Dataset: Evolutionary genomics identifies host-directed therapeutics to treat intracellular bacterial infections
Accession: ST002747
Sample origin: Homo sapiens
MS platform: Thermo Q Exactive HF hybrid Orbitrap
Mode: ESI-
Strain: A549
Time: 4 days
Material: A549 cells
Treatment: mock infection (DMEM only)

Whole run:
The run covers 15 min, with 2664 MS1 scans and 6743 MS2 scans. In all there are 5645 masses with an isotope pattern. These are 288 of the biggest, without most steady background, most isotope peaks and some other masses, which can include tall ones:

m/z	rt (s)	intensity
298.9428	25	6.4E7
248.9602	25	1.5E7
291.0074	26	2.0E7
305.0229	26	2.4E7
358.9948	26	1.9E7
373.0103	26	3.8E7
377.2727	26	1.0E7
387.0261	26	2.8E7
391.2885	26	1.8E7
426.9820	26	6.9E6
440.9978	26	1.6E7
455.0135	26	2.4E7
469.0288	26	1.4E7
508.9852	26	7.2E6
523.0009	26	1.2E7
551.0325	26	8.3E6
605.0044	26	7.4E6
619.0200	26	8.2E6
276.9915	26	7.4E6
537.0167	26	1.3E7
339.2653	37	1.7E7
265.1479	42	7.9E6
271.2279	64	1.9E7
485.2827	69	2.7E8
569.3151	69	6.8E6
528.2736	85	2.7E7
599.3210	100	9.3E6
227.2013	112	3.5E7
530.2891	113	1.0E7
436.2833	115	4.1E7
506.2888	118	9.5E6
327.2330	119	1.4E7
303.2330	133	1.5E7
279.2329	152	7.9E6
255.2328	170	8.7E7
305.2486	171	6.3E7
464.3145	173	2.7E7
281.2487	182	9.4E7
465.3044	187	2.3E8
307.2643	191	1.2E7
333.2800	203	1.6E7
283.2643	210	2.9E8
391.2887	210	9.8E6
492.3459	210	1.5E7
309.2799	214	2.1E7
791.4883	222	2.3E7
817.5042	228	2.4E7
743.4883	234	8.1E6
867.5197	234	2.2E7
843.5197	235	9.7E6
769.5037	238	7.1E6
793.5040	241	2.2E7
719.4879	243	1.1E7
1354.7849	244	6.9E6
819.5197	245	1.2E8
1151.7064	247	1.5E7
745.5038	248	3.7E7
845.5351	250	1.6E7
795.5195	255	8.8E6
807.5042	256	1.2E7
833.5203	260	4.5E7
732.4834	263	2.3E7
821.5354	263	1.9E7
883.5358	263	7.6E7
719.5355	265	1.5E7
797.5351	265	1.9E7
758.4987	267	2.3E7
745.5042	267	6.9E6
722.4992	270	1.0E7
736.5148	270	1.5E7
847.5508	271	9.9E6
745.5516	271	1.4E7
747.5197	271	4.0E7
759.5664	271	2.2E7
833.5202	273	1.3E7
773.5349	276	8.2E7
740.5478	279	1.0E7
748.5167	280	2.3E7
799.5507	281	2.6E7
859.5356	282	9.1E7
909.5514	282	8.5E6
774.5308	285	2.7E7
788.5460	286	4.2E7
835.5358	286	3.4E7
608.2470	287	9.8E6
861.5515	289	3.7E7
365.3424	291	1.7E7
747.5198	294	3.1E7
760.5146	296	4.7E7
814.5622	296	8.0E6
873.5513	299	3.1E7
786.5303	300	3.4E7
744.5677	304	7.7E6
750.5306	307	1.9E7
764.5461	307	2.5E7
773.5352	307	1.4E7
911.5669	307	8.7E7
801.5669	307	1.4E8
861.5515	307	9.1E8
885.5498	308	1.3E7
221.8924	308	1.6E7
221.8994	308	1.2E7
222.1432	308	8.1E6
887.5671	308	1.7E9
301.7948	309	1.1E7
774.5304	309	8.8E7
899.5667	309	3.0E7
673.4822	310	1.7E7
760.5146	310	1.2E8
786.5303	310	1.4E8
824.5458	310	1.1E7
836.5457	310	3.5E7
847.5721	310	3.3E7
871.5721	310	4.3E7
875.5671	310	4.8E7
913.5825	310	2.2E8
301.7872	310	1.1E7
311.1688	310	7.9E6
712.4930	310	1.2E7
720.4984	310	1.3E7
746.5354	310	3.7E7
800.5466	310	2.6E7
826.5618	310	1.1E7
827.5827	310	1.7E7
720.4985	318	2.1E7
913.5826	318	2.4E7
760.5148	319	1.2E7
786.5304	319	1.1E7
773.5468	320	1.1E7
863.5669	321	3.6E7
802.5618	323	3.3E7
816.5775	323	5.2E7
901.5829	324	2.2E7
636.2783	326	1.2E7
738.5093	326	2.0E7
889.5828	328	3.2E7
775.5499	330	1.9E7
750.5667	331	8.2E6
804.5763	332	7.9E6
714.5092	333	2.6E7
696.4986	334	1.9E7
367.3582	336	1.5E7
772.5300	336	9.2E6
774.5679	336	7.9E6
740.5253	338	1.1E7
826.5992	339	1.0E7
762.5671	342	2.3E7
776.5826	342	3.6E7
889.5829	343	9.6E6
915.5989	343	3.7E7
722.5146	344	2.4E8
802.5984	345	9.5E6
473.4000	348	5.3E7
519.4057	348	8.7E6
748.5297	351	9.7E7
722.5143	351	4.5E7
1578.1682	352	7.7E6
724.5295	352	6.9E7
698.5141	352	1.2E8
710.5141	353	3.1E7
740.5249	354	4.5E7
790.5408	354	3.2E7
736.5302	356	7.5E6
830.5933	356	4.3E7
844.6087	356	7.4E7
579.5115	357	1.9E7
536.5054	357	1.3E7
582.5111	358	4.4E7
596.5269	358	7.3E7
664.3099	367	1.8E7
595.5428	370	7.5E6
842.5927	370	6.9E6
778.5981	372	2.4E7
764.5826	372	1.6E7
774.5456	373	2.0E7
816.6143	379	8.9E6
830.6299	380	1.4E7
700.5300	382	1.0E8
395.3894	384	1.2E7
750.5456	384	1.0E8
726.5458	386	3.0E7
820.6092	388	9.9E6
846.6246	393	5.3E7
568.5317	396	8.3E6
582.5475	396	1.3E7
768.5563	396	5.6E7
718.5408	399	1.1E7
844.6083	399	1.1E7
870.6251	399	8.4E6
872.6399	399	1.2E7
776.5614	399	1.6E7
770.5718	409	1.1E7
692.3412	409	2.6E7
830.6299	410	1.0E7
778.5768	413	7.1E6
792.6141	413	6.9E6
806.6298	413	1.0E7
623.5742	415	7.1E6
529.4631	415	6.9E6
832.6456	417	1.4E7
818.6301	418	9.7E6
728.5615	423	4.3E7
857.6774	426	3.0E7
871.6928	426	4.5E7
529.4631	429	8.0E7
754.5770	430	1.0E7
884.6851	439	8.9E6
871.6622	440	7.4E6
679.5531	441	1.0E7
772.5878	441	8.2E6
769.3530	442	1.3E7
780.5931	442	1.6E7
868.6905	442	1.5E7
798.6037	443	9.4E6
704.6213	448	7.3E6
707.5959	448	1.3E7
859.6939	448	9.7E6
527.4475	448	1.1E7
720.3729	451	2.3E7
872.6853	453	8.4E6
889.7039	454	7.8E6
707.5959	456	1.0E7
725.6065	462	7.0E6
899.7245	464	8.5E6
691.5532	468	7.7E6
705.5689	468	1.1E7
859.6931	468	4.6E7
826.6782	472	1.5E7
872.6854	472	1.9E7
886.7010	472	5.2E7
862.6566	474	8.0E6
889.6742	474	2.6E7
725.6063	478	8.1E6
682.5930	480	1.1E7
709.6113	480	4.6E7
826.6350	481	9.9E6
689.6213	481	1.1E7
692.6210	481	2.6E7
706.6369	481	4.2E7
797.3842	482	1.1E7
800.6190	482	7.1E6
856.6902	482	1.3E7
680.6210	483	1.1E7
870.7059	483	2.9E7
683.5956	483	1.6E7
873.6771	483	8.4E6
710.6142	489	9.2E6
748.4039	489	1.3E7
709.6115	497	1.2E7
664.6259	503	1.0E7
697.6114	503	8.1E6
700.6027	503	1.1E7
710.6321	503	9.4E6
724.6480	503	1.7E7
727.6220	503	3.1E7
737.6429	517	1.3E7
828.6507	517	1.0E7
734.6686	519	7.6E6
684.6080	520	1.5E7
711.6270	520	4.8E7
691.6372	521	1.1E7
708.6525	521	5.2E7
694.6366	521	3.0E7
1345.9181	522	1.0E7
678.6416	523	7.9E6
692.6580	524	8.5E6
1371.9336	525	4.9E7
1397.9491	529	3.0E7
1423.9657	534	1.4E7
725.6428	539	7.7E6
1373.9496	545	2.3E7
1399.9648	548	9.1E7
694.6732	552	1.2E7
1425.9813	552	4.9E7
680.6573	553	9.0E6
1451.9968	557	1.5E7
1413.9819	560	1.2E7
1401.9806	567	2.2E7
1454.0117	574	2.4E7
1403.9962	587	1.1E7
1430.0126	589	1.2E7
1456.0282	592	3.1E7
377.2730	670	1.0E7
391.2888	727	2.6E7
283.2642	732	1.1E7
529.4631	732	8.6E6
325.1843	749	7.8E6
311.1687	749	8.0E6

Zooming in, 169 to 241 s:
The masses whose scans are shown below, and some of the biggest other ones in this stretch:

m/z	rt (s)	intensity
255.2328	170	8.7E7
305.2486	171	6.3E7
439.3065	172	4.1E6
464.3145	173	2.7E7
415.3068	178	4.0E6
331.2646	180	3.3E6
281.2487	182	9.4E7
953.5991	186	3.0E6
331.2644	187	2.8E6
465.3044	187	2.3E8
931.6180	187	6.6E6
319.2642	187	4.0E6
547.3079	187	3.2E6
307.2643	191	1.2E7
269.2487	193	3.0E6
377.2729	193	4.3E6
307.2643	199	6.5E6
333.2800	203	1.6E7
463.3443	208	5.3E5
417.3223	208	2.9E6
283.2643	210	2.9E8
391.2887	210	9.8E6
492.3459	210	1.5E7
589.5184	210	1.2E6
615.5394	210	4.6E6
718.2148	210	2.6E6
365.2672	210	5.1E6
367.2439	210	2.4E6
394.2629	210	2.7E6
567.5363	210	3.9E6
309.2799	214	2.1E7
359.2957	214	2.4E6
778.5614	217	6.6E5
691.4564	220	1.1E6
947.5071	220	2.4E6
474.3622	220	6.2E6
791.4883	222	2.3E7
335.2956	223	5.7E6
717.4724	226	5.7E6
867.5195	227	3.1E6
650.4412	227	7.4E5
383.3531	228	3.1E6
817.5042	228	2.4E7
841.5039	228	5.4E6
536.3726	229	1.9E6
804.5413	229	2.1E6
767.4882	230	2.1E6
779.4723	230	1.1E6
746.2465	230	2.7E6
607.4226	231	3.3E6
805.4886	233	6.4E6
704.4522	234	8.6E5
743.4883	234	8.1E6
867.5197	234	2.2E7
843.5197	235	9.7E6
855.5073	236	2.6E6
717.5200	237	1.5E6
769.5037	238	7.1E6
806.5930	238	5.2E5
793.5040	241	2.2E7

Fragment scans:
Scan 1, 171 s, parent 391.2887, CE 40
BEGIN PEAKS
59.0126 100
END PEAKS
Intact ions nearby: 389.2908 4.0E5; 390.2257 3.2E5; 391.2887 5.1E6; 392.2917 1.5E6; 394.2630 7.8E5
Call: Best ion formula, uncertain: C21H41O6-. The selected precursor is its M+2 isotope peak.

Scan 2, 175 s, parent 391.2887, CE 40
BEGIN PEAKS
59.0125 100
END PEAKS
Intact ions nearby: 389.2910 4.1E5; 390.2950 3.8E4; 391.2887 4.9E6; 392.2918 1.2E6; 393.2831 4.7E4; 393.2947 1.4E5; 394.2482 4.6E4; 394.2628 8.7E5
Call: Best ion formula, uncertain: C21H41O6-. The selected precursor is its M+2 isotope peak.

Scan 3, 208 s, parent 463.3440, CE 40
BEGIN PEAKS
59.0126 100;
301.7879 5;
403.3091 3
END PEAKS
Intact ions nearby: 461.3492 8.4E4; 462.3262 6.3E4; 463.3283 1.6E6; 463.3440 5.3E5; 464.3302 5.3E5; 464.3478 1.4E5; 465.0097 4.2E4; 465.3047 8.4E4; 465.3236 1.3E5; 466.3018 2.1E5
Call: Best ion formula, uncertain: C28H47O5-. The spectrum may be mixed.

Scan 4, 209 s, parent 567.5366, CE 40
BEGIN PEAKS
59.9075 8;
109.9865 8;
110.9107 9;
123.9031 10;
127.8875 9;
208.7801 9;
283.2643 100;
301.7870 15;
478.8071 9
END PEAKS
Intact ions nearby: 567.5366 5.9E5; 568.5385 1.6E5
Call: Ion formula C36H71O4-; adduct and structure open. Estimated probability 0.95.

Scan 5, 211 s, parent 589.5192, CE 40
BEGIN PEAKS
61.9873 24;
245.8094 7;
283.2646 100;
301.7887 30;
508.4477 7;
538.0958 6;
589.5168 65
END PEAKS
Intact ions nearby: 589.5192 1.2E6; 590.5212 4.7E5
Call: Ion formula C36H70NaO4-; adduct and structure open. This ion alone may not settle the call. Estimated probability 0.91.

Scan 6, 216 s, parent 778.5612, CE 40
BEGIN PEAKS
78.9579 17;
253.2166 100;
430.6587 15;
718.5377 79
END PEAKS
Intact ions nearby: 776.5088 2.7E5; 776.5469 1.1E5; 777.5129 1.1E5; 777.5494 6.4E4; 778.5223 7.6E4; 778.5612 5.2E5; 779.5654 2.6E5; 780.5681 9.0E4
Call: Fragment formulas: 718.5377 C39H77NO8P-, 253.2166 C16H29O2-. Ion formula C41H81NO10P-; adduct and structure open. Estimated probability 0.97.

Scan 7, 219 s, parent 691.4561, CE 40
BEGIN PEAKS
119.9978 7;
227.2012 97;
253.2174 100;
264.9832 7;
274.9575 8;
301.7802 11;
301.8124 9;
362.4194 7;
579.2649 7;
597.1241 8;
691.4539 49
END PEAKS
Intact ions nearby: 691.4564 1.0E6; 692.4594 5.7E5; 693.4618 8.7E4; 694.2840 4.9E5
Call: Fragments: 253.2174 C16H29O2-, 227.2012 C14H27O2-. Ion C36H68O10P-, likely [M-H]- of C36H69O10P; structure open. Estimated probability 0.93.

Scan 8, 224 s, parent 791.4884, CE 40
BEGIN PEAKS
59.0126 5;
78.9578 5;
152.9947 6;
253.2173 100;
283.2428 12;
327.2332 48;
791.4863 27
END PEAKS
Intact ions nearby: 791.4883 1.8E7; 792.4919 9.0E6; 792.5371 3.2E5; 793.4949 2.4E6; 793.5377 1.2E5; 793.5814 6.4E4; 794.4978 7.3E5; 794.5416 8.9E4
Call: Assigned ions: 327.2332 C22H31O2-, 253.2173 C16H29O2-. PG 16:1_22:6, C44H73O10P, [M-H]-; phosphatidylglycerol (or its isomer BMP) by its class-specific fragments.

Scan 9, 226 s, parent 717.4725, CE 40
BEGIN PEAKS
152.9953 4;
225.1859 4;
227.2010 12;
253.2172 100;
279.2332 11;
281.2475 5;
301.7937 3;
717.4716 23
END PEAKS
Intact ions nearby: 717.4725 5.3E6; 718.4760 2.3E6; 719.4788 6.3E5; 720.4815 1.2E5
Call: Level 3: PG 16:1_16:1 | C38H71O10P | [M-H]-.

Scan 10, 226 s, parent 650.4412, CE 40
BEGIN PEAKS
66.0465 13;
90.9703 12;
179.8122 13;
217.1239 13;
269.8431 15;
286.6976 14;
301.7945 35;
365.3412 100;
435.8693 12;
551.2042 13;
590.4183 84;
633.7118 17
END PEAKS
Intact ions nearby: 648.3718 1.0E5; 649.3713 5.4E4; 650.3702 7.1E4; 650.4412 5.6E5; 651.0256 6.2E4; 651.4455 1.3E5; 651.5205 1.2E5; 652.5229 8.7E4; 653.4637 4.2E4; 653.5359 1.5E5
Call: Assigned product ions: 590.4183 C31H61NO7P-, 365.3412 C24H45O2-. Lipid: LPC 24:1 (C32H64NO7P, [M+HCOO]-).

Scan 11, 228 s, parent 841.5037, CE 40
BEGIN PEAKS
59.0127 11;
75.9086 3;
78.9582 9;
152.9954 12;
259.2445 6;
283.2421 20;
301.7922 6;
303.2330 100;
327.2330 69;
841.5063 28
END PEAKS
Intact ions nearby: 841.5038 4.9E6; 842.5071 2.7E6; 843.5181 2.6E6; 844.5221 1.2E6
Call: Fragment formulas: 327.2330 C22H31O2-, 303.2330 C20H31O2-, 283.2421 C21H31-, 152.9954 C3H6O5P-. Lipid: PG 20:4_22:6 (C48H75O10P, [M-H]-).

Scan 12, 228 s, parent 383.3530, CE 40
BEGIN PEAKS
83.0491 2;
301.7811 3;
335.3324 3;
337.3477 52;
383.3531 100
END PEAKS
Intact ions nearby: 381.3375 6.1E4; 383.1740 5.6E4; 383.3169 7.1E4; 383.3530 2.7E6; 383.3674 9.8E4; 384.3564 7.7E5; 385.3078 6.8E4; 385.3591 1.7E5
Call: Assigned ions: 337.3477 C23H45O-, 335.3324 C23H43O-. Ion formula C24H47O3-; adduct and structure open. Estimated probability 0.98.

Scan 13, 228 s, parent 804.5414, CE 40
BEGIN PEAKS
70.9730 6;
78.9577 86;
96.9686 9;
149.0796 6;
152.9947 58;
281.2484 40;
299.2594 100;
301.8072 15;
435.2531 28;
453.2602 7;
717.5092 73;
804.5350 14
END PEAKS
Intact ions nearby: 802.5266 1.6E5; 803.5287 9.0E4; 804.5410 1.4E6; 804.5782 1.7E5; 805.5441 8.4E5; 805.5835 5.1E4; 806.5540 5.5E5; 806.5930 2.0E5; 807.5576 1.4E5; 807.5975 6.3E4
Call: Fragments: 435.2531 C28H35O4-, 299.2594 C18H35O3-, 281.2484 C18H33O2-, 152.9947 C3H6O5P-. Lipid PS 36:1;O (C42H80NO11P, [M-H]-); chains and positions are not fixed. Estimated probability 0.97.

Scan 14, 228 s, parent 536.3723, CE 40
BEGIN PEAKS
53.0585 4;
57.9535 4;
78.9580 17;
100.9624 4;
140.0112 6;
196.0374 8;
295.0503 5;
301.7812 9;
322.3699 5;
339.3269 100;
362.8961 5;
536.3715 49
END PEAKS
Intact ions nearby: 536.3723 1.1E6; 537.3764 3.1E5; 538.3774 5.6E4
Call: Lipid: LPE 22:0 (C27H56NO7P, [M-H]-).

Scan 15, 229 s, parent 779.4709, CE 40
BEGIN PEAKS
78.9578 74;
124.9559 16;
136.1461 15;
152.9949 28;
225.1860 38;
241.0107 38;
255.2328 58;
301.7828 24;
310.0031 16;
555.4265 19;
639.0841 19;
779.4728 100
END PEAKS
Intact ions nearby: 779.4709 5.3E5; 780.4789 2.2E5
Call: Fragment formulas: 255.2328 C16H31O2-, 225.1860 C14H25O2-. PI 14:1_16:0, C39H73O13P, [M-H]-; phosphatidylinositol by its class-specific fragments.

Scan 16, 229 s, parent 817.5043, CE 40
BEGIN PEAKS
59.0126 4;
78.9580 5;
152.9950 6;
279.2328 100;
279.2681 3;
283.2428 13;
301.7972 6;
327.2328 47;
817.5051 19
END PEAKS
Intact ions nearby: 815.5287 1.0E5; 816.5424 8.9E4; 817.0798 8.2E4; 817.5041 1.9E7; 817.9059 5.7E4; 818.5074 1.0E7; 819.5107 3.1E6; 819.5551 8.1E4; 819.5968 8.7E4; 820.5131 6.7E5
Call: Peaks explained: 327.2328 C22H31O2-, 283.2428 C21H31-, 279.2328 C18H31O2-, 152.9950 C3H6O5P-, 78.9580 O3P-. PG 18:2_22:6, C46H75O10P, [M-H]-; phosphatidylglycerol (or its isomer BMP) by its class-specific fragments.

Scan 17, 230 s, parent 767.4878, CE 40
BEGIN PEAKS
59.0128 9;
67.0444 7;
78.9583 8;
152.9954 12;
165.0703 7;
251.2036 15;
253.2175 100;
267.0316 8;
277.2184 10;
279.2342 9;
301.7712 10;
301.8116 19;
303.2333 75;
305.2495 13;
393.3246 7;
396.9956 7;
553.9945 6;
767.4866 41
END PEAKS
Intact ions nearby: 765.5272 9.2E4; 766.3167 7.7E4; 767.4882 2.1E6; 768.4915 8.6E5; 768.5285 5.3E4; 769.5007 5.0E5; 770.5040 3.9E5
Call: The fragments point to phosphatidylglycerol (or its isomer BMP): PG 16:1_20:4, C42H73O10P, [M-H]-.

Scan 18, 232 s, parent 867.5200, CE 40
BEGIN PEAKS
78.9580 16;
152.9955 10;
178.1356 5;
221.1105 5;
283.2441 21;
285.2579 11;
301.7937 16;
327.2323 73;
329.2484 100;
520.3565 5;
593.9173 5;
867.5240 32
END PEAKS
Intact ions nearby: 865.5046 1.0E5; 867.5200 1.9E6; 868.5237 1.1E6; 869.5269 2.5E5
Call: Assigned product ions: 329.2484 C22H33O2-, 327.2323 C22H31O2-, 285.2579 C21H33-, 78.9580 O3P-. Level 3: PG 22:5_22:6 | C50H77O10P | [M-H]-.

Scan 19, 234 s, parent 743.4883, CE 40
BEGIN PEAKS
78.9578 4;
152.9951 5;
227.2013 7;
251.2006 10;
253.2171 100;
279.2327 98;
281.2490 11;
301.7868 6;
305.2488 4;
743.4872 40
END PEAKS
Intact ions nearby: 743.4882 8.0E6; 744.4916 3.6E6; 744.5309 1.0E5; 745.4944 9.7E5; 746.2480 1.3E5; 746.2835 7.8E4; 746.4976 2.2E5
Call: Fragments: 279.2327 C18H31O2-, 253.2171 C16H29O2-. Level 3: PG 16:1_18:2 | C40H73O10P | [M-H]-. Chain lengths come from the fragments; sn-positions and double-bond positions are open.

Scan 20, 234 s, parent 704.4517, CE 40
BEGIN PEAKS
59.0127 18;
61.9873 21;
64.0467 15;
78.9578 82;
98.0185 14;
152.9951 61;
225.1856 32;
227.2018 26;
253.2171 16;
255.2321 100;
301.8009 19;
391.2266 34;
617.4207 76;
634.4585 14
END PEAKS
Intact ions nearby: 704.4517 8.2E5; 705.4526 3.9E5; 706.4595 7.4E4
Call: Fragments: 255.2321 C16H31O2-, 253.2171 C16H29O2-, 227.2018 C14H27O2-, 225.1856 C14H25O2-, 152.9951 C3H6O5P-. [M-H]- of PS 30:1, C36H68NO10P (rule-based lipid annotation). Sum composition; the individual chains are not resolved.

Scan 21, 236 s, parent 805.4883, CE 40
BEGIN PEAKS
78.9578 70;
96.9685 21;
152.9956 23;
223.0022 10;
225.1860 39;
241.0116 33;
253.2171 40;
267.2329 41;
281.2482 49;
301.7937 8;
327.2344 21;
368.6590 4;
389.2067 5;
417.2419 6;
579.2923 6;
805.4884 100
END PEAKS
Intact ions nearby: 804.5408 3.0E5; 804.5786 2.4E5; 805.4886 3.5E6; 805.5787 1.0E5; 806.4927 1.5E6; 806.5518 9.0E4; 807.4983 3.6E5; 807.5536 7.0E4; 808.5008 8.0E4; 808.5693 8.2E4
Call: Fragment formulas: 281.2482 C18H33O2-, 267.2329 C17H31O2-, 253.2171 C16H29O2-, 241.0116 C6H10O8P-, 225.1860 C14H25O2-, 152.9956 C3H6O5P-. Lipid: PI 32:2 (C41H75O13P, [M-H]-).

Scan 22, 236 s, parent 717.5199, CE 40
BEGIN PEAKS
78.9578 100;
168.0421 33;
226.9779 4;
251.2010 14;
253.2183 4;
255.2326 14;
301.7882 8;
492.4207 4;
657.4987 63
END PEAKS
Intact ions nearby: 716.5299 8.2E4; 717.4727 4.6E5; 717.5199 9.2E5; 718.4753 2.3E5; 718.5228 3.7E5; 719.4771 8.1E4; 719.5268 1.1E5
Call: Assigned ions: 255.2326 C16H31O2-, 251.2010 C16H27O2-, 168.0421 C4H11NO4P-. SM 32:2;O2, C37H73N2O6P, [M+HCOO]-; sphingomyelin by its class-specific fragments.

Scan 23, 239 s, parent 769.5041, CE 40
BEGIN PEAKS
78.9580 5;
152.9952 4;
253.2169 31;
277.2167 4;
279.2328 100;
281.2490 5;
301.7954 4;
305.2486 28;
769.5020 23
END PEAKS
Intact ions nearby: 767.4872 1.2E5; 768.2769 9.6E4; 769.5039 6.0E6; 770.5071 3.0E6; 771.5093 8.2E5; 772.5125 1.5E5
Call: Fragment formulas: 305.2486 C20H33O2-, 281.2490 C18H33O2-, 279.2328 C18H31O2-, 253.2169 C16H29O2-. Fragments are those of a phosphatidylglycerol (or its isomer BMP). Mass fits PG 18:2_18:2, C42H75O10P, as [M-H]-.

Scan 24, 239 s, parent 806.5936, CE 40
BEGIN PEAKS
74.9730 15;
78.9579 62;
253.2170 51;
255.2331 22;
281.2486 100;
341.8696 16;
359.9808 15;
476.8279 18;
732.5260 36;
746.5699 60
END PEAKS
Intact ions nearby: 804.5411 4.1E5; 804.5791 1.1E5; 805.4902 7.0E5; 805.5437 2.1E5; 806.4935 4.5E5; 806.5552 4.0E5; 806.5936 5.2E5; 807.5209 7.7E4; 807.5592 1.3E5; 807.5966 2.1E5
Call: Assigned ions: 746.5699 C41H81NO8P-, 281.2486 C18H33O2-, 255.2331 C16H31O2-, 253.2170 C16H29O2-. Lipid PC 34:0 (C42H84NO8P, [M+HCOO]-); chains and positions are not fixed. Estimated probability 0.91.

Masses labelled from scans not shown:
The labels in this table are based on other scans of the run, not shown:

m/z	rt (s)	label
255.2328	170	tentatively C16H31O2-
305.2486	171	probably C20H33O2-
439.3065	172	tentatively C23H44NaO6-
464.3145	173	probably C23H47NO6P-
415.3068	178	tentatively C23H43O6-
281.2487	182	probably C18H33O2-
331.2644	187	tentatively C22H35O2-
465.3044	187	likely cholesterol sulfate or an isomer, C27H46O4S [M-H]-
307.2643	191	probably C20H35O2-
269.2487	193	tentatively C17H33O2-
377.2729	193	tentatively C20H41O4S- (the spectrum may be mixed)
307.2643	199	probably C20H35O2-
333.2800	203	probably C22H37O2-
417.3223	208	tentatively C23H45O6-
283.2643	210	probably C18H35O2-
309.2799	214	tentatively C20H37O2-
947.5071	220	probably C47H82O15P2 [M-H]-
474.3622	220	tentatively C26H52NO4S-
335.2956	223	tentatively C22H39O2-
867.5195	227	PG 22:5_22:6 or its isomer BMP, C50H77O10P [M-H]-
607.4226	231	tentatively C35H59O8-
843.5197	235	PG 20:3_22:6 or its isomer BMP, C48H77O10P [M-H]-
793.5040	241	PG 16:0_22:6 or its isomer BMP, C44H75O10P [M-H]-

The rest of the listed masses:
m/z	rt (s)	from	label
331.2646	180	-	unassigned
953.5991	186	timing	probably [2M+Na-2H]- of the molecule that gives 465.3044 (likely cholesterol sulfate or an isomer)
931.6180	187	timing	probably [2M-H]- of the molecule that gives 465.3044 (likely cholesterol sulfate or an isomer)
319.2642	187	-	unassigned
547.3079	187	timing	probably [M-H+CH3COONa]- of the molecule that gives 465.3044 (likely cholesterol sulfate or an isomer)
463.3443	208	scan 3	tentatively C28H47O5- (the spectrum may be mixed)
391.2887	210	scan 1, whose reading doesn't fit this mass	unassigned
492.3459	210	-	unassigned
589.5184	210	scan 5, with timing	probably [2M+Na-2H]- of the molecule that gives 283.2643 (C18H36O2)
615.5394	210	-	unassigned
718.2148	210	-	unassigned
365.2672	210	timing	probably [M-H+CH3COONa]- of the molecule that gives 283.2643 (C18H36O2)
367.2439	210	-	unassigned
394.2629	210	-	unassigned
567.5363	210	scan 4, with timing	probably [2M-H]- of the molecule that gives 283.2643 (C18H36O2)
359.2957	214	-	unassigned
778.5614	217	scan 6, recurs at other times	C41H81NO10P- (perhaps background, or a peak's tail)
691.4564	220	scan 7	probably C36H69O10P [M-H]-
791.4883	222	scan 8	PG 16:1_22:6 or its isomer BMP, C44H73O10P [M-H]-
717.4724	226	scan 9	PG 16:1_16:1 or its isomer BMP, C38H71O10P [M-H]-
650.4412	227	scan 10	LPC 24:1, C32H64NO7P [M+HCOO]-
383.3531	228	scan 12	C24H47O3-
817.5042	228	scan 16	PG 18:2_22:6 or its isomer BMP, C46H75O10P [M-H]-
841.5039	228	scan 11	PG 20:4_22:6 or its isomer BMP, C48H75O10P [M-H]-
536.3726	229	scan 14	LPE 22:0, C27H56NO7P [M-H]-
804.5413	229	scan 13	PS 36:1;O, C42H80NO11P [M-H]-
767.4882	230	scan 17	PG 16:1_20:4 or its isomer BMP, C42H73O10P [M-H]-
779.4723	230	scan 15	PI 14:1_16:0, C39H73O13P [M-H]-
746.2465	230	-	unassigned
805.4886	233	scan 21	PI 32:2, C41H75O13P [M-H]-
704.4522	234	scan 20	PS 30:1, C36H68NO10P [M-H]-
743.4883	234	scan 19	PG 16:1_18:2 or its isomer BMP, C40H73O10P [M-H]-
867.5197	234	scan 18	PG 22:5_22:6 or its isomer BMP, C50H77O10P [M-H]-
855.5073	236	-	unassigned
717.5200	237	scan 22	SM 32:2;O2, C37H73N2O6P [M+HCOO]-
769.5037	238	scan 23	PG 18:2_18:2 or its isomer BMP, C42H75O10P [M-H]-
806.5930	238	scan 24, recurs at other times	PC 34:0, C42H84NO8P [M+HCOO]- (perhaps background, or a peak's tail)

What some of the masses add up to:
- At 187 s, 4 masses probably come from one molecule, likely cholesterol sulfate or an isomer (C27H46O4S): 465.3044 [M-H]-, 547.3079 [M-H+CH3COONa]-, 931.6180 [2M-H]- and 953.5991 [2M+Na-2H]-.
- At 210 s, 4 masses probably come from one molecule, C18H36O2: 283.2643 [M-H]-, 365.2672 [M-H+CH3COONa]-, 567.5363 [2M-H]- and 589.5184 [2M+Na-2H]-.